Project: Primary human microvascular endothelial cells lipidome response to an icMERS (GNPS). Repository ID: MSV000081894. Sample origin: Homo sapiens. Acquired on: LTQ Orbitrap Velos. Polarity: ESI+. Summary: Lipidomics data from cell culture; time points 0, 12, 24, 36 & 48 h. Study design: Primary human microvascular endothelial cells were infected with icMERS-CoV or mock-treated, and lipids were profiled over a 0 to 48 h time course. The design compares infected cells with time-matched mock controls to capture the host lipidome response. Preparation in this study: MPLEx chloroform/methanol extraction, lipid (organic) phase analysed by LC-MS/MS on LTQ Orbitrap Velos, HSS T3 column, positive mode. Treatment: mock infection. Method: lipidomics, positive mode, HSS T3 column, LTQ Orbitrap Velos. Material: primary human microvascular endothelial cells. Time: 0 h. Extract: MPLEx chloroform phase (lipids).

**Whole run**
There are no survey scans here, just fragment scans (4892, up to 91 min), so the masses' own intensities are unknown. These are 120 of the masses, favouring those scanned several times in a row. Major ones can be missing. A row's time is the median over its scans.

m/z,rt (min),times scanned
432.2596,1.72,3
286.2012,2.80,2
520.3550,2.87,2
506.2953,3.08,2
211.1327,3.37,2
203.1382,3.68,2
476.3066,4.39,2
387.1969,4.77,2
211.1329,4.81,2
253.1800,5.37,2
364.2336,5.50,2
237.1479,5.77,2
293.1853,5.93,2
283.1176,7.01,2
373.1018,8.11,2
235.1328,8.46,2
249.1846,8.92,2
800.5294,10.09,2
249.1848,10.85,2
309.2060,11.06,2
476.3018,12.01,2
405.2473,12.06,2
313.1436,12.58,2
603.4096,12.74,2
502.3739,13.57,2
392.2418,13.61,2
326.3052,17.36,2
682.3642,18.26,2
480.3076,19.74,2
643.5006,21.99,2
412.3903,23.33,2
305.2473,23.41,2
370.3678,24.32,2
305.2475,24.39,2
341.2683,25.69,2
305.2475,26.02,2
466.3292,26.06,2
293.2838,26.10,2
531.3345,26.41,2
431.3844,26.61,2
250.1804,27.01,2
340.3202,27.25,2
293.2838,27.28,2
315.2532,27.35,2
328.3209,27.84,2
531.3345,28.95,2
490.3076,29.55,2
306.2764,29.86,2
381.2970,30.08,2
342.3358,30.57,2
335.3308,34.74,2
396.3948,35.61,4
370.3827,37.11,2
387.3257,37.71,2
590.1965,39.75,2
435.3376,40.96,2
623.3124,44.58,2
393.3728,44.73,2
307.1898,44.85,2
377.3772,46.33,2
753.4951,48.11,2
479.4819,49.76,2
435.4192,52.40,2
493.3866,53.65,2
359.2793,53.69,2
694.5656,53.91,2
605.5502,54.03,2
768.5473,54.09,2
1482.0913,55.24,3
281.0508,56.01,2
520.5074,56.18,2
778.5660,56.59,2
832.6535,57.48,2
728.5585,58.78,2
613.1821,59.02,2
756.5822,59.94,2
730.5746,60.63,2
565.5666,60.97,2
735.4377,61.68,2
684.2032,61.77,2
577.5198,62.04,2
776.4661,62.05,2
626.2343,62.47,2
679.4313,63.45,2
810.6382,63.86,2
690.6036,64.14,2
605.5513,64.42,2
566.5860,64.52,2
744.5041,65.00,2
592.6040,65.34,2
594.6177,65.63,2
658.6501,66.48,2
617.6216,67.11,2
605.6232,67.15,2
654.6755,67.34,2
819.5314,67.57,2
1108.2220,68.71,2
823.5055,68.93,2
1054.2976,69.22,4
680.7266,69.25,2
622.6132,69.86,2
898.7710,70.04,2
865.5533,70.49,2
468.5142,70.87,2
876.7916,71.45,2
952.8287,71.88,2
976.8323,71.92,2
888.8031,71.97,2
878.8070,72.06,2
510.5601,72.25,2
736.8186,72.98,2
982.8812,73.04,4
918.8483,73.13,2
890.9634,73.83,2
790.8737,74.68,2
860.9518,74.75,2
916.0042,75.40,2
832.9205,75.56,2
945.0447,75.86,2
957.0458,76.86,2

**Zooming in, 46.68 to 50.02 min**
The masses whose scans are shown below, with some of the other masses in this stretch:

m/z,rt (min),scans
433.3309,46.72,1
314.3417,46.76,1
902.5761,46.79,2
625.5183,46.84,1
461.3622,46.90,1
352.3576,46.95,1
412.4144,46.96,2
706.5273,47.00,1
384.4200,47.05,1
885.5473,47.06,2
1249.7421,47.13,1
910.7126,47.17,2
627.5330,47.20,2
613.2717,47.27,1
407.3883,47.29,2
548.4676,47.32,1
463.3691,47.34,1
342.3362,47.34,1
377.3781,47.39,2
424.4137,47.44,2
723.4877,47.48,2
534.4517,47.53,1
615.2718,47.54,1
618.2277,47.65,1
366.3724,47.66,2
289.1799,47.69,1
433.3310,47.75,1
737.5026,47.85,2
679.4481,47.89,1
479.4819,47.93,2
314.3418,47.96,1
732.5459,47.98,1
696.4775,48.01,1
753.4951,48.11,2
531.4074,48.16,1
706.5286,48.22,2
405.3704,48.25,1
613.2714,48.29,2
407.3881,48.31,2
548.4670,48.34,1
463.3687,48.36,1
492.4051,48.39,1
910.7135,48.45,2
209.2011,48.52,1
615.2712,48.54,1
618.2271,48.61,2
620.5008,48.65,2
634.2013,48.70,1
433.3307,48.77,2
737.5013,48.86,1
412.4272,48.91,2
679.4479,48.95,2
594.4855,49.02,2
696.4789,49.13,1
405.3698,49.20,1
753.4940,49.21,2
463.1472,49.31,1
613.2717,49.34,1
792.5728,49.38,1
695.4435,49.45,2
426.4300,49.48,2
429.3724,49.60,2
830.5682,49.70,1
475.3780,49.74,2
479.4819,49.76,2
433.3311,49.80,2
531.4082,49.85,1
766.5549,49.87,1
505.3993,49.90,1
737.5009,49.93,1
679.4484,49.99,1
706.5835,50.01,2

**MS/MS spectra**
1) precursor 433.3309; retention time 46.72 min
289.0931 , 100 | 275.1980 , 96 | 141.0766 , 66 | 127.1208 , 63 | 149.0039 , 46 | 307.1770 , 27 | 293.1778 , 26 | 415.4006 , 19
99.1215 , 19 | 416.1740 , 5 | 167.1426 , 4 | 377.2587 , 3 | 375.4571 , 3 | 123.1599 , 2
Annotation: The ion is C27H45O4+. A better scan would help confirm this. Some main peaks are unassigned, so the spectrum may be mixed.

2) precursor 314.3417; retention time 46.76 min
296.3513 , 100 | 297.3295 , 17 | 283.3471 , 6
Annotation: Ion formula probably C20H44NO+. Some main peaks are unassigned, so the spectrum may be mixed.

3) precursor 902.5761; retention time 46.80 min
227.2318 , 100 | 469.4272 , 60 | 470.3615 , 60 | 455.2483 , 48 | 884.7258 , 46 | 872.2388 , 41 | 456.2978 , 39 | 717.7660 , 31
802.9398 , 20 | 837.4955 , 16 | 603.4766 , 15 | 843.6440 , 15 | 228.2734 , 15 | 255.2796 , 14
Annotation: Ion formula probably C47H85NO13P+.

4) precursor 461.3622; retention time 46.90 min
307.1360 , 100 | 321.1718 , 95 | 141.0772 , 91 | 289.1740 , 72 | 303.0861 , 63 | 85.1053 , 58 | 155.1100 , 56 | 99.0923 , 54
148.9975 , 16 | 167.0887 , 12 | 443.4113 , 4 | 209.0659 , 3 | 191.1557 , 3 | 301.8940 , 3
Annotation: Small ions: 141.0772 C5H9N4O+, 99.0923 C5H11N2+. No formula scored well. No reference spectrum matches.

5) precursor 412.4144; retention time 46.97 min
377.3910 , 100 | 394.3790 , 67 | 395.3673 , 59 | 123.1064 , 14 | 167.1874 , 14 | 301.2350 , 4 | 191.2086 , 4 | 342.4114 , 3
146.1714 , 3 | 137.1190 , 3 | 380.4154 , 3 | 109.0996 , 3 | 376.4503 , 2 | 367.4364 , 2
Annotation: Ion formula probably C26H54NO2+. Some main peaks are unassigned, so the spectrum may be mixed.

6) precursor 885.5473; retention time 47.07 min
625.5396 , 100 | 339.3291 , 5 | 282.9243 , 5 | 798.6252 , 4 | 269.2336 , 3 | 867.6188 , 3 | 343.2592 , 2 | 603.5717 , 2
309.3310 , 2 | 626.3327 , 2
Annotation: Likely formula C47H81O13P ([M+H]+, ion C47H82O13P+). Class: Glycerophospholipids. A better scan would help confirm this.
Peaks:
- m/z 625.5396 C38H73O6+

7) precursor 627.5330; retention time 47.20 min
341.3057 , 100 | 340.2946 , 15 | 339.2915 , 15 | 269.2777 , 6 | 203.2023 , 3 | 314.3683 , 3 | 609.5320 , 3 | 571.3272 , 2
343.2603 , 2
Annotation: Ion formula probably C41H71O4+.
Peaks:
- m/z 341.3057 C21H41O3+

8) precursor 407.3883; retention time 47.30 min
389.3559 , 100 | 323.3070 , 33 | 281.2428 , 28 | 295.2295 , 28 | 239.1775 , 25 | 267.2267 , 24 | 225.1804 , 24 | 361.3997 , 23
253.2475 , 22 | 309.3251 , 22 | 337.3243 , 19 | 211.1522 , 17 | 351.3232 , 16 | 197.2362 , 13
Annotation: The ion is C27H51O2+. A better scan would help confirm this. Some main peaks are unassigned, so the spectrum may be mixed.

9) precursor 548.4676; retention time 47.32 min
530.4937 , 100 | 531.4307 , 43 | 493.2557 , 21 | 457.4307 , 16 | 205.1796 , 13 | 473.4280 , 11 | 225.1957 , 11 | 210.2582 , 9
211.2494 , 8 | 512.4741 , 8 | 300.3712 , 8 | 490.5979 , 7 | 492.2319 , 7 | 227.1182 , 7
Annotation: Ion formula probably C34H62NO4+. A better scan would help confirm this. Some main peaks are unassigned, so the spectrum may be mixed.

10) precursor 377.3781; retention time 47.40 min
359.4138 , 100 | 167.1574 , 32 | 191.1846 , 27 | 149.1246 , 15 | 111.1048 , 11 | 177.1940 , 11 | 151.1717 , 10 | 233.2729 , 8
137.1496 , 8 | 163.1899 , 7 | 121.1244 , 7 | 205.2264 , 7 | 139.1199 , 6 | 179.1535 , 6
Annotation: Ion formula probably C26H49O+. A better scan would help confirm this. Some main peaks are unassigned, so the spectrum may be mixed.

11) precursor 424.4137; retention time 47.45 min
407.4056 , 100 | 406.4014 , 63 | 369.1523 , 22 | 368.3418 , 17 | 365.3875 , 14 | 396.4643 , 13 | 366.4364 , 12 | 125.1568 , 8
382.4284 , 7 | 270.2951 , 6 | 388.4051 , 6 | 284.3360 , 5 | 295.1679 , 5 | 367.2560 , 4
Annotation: Ion formula probably C27H54NO2+. A better scan would help confirm this. Some main peaks are unassigned, so the spectrum may be mixed.

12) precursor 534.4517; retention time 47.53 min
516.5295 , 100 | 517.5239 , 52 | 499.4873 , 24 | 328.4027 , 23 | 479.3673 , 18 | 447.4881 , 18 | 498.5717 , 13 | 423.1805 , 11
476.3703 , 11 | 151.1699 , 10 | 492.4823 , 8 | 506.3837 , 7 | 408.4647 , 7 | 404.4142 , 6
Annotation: Ion formula probably C33H60NO4+. Some main peaks are unassigned, so the spectrum may be mixed.

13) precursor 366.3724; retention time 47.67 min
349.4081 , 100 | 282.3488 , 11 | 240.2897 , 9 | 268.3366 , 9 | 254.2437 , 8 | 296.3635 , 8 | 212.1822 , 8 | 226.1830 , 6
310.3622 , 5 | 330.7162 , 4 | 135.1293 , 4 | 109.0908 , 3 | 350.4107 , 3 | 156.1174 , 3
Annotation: The ion is C24H48NO+. A better scan would help confirm this. Some main peaks are unassigned, so the spectrum may be mixed.

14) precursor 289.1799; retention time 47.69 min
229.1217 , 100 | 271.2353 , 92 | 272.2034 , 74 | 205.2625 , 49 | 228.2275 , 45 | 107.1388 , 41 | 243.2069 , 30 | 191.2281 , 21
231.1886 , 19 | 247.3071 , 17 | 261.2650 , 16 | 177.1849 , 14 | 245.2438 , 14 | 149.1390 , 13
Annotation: Ion formula probably C18H25O3+. Some main peaks are unassigned, so the spectrum may be mixed.

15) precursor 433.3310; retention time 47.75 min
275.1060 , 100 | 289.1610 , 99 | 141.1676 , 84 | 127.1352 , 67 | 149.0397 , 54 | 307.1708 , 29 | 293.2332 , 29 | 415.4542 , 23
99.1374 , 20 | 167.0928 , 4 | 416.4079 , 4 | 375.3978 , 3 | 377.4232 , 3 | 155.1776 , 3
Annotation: The ion is C27H45O4+. A better scan would help confirm this. Some main peaks are unassigned, so the spectrum may be mixed.

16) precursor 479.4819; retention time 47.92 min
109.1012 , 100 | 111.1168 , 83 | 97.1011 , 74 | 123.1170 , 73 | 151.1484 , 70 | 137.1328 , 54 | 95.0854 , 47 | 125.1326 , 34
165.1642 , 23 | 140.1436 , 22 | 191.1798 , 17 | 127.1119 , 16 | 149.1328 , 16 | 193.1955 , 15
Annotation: A weak lead: FA 32:1, C32H62O2, [M+H]+. A better scan would help confirm this.
Peaks:
- m/z 193.1955 C14H25+
- m/z 191.1798 C14H23+
- m/z 165.1642 C12H21+
- m/z 151.1484 C11H19+
- m/z 149.1328 C11H17+
- m/z 137.1328 C10H17+
- m/z 127.1119 C8H15O+
- m/z 125.1326 C9H17+
- m/z 123.1170 C9H15+
- m/z 111.1168 C8H15+
- m/z 109.1012 C8H13+
- m/z 97.1011 C7H13+
- m/z 95.0854 C7H11+

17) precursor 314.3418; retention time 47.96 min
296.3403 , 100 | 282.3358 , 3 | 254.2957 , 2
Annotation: Ion formula probably C20H44NO+. A better scan would help confirm this. Some main peaks are unassigned, so the spectrum may be mixed.

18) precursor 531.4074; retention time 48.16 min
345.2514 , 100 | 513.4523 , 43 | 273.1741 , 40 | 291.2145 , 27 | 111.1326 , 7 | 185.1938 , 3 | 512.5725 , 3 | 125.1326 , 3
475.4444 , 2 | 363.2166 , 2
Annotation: Ion formula probably C30H59O5S+. A better scan would help confirm this. Some main peaks are unassigned, so the spectrum may be mixed.

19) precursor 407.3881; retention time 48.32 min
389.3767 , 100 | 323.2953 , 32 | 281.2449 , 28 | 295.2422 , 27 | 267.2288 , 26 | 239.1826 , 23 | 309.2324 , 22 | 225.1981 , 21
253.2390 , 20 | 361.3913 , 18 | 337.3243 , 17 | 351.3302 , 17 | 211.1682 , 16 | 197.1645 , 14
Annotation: Probably FA 27:2, C27H50O2, as [M+H]+. Some main peaks are unassigned, so the spectrum may be mixed.

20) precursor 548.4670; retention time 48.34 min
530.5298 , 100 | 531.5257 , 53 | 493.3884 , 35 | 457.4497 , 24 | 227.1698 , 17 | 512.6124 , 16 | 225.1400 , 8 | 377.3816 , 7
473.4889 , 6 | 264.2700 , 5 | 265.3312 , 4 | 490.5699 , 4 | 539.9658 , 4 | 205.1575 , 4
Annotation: Ion formula probably C34H62NO4+. A better scan would help confirm this. Some main peaks are unassigned, so the spectrum may be mixed.

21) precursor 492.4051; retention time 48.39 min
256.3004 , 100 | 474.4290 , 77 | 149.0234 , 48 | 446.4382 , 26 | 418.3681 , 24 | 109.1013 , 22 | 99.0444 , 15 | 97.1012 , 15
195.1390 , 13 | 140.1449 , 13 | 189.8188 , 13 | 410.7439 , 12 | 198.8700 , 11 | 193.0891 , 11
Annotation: Small ions: 109.1013 C8H13+, 99.0444 C5H7O2+, 97.1012 C7H13+. No formula scored well. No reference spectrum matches.

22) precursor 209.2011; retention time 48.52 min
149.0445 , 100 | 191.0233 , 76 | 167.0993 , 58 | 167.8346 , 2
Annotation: The ion is C13H25N2+. A better scan would help confirm this. Some main peaks are unassigned, so the spectrum may be mixed.

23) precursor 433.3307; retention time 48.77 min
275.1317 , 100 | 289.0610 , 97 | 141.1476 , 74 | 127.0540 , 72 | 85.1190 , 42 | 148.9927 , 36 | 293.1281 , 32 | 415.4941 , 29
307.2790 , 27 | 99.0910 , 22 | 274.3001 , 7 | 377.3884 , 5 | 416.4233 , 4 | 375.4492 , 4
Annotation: The ion is C27H45O4+. A better scan would help confirm this. Some main peaks are unassigned, so the spectrum may be mixed.

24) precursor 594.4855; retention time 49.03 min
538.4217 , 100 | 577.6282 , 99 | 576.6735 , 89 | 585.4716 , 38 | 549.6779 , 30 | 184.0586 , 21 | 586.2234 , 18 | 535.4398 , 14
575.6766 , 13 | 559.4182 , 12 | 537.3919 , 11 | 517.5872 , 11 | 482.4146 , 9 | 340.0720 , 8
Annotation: The ion is C32H69NO6P+. A better scan would help confirm this. Some main peaks are unassigned, so the spectrum may be mixed.

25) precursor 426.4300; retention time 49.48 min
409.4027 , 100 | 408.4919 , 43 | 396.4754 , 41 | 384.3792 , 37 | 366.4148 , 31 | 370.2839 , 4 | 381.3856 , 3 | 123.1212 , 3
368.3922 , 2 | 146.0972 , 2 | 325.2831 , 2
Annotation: Ion formula probably C27H56NO2+. Some main peaks are unassigned, so the spectrum may be mixed.

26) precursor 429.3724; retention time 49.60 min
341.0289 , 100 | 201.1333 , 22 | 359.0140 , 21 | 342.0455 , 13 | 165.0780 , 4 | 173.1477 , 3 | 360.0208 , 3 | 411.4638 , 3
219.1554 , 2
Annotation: Reads as siloxane background ion. A better scan would help confirm this.

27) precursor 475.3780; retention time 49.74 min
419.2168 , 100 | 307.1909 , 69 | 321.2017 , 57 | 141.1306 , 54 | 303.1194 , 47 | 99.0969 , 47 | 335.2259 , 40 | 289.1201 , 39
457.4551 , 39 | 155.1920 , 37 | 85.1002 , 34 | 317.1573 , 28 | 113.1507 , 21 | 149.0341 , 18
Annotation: Ion formula probably C30H51O4+. Some main peaks are unassigned, so the spectrum may be mixed.

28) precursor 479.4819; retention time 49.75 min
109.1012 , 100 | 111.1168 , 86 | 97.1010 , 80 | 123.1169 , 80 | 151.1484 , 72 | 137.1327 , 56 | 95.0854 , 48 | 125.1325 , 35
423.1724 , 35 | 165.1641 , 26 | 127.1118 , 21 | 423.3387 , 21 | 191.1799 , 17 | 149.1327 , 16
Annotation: Ion formula probably C32H63O2+. Another ion of the same compound would help confirm this.
Peaks:
- m/z 191.1799 C14H23+
- m/z 165.1641 C12H21+
- m/z 151.1484 C11H19+
- m/z 149.1327 C11H17+
- m/z 137.1327 C10H17+
- m/z 127.1118 C8H15O+
- m/z 125.1325 C9H17+
- m/z 123.1169 C9H15+
- m/z 111.1168 C8H15+
- m/z 109.1012 C8H13+
- m/z 97.1010 C7H13+
- m/z 95.0854 C7H11+

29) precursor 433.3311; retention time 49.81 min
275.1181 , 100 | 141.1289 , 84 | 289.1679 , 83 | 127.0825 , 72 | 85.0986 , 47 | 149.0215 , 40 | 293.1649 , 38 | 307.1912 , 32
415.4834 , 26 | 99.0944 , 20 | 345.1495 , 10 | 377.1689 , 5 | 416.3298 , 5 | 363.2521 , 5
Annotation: Ion formula probably C27H45O4+. A better scan would help confirm this. Some main peaks are unassigned, so the spectrum may be mixed.

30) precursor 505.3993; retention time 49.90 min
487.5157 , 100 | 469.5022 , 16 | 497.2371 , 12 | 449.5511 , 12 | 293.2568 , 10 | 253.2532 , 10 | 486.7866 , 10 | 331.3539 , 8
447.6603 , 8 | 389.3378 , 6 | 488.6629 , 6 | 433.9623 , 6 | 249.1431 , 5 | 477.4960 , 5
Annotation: Ion formula probably C30H53N2O4+. A better scan would help confirm this. Some main peaks are unassigned, so the spectrum may be mixed.

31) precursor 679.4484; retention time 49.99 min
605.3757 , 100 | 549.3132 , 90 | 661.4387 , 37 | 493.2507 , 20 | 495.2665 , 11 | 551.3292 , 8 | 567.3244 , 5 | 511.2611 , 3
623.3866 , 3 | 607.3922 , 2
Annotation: Mass differences fit H2O to 661.4387. Ranked ion formulas (unconfirmed): C42H64O5P+, score 0.47; C32H63N4O11+, score 0.23. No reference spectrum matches.

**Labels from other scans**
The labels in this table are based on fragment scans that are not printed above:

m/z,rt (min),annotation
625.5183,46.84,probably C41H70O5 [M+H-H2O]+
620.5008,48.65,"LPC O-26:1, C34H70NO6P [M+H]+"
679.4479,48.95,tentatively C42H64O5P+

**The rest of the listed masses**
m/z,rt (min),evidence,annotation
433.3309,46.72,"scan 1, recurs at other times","probably C27H45O4+ (the spectrum may be mixed) (perhaps background, or a peak's tail)"
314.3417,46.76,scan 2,tentatively C20H44NO+ (the spectrum may be mixed)
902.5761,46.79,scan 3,tentatively C47H85NO13P+
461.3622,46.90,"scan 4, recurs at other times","no label (perhaps background, or a peak's tail)"
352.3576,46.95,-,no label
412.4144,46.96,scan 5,tentatively C26H54NO2+ (the spectrum may be mixed)
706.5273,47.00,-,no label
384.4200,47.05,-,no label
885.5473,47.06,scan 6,probably C47H81O13P [M+H]+
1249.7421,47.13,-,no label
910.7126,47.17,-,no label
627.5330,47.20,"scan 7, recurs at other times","tentatively C41H71O4+ (perhaps background, or a peak's tail)"
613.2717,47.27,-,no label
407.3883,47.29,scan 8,probably C27H51O2+ (the spectrum may be mixed)
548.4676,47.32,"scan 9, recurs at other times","tentatively C34H62NO4+ (the spectrum may be mixed) (perhaps background, or a peak's tail)"
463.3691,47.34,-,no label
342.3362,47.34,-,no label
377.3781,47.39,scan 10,tentatively C26H49O+ (the spectrum may be mixed)
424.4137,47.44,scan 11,tentatively C27H54NO2+ (the spectrum may be mixed)
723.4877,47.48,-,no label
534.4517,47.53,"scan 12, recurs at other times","tentatively C33H60NO4+ (the spectrum may be mixed) (perhaps background, or a peak's tail)"
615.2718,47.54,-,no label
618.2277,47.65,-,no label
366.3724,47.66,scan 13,probably C24H48NO+ (the spectrum may be mixed)
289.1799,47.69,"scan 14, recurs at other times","tentatively C18H25O3+ (the spectrum may be mixed) (perhaps background, or a peak's tail)"
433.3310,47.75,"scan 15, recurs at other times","probably C27H45O4+ (the spectrum may be mixed) (perhaps background, or a peak's tail)"
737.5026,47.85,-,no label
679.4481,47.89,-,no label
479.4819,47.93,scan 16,"tentatively FA 32:1, C32H62O2 [M+H]+"
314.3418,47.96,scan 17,tentatively C20H44NO+ (the spectrum may be mixed)
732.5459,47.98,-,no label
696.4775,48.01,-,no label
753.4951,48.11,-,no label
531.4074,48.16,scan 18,tentatively C30H59O5S+ (the spectrum may be mixed)
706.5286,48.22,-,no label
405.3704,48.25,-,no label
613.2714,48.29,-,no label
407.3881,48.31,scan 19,"likely FA 27:2, C27H50O2 [M+H]+ (the spectrum may be mixed)"
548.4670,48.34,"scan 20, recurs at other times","tentatively C34H62NO4+ (the spectrum may be mixed) (perhaps background, or a peak's tail)"
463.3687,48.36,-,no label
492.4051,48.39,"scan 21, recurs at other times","no label (perhaps background, or a peak's tail)"
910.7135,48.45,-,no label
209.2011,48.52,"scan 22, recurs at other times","probably C13H25N2+ (the spectrum may be mixed) (perhaps background, or a peak's tail)"
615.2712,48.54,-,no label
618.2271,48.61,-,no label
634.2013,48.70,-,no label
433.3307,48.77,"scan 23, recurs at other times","probably C27H45O4+ (the spectrum may be mixed) (perhaps background, or a peak's tail)"
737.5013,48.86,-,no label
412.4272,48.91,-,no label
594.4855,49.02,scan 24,probably C32H69NO6P+ (the spectrum may be mixed)
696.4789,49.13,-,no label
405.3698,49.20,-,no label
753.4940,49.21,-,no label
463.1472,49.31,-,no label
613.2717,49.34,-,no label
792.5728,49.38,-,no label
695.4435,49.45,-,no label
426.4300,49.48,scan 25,tentatively C27H56NO2+ (the spectrum may be mixed)
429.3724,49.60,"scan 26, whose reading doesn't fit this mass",no label
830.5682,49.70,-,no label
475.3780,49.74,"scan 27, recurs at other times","tentatively C30H51O4+ (the spectrum may be mixed) (perhaps background, or a peak's tail)"
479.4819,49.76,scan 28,tentatively C32H63O2+
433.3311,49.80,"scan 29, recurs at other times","tentatively C27H45O4+ (the spectrum may be mixed) (perhaps background, or a peak's tail)"
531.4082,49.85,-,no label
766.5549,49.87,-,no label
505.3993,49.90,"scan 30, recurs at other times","tentatively C30H53N2O4+ (the spectrum may be mixed) (perhaps background, or a peak's tail)"
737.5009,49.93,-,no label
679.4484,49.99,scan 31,no label
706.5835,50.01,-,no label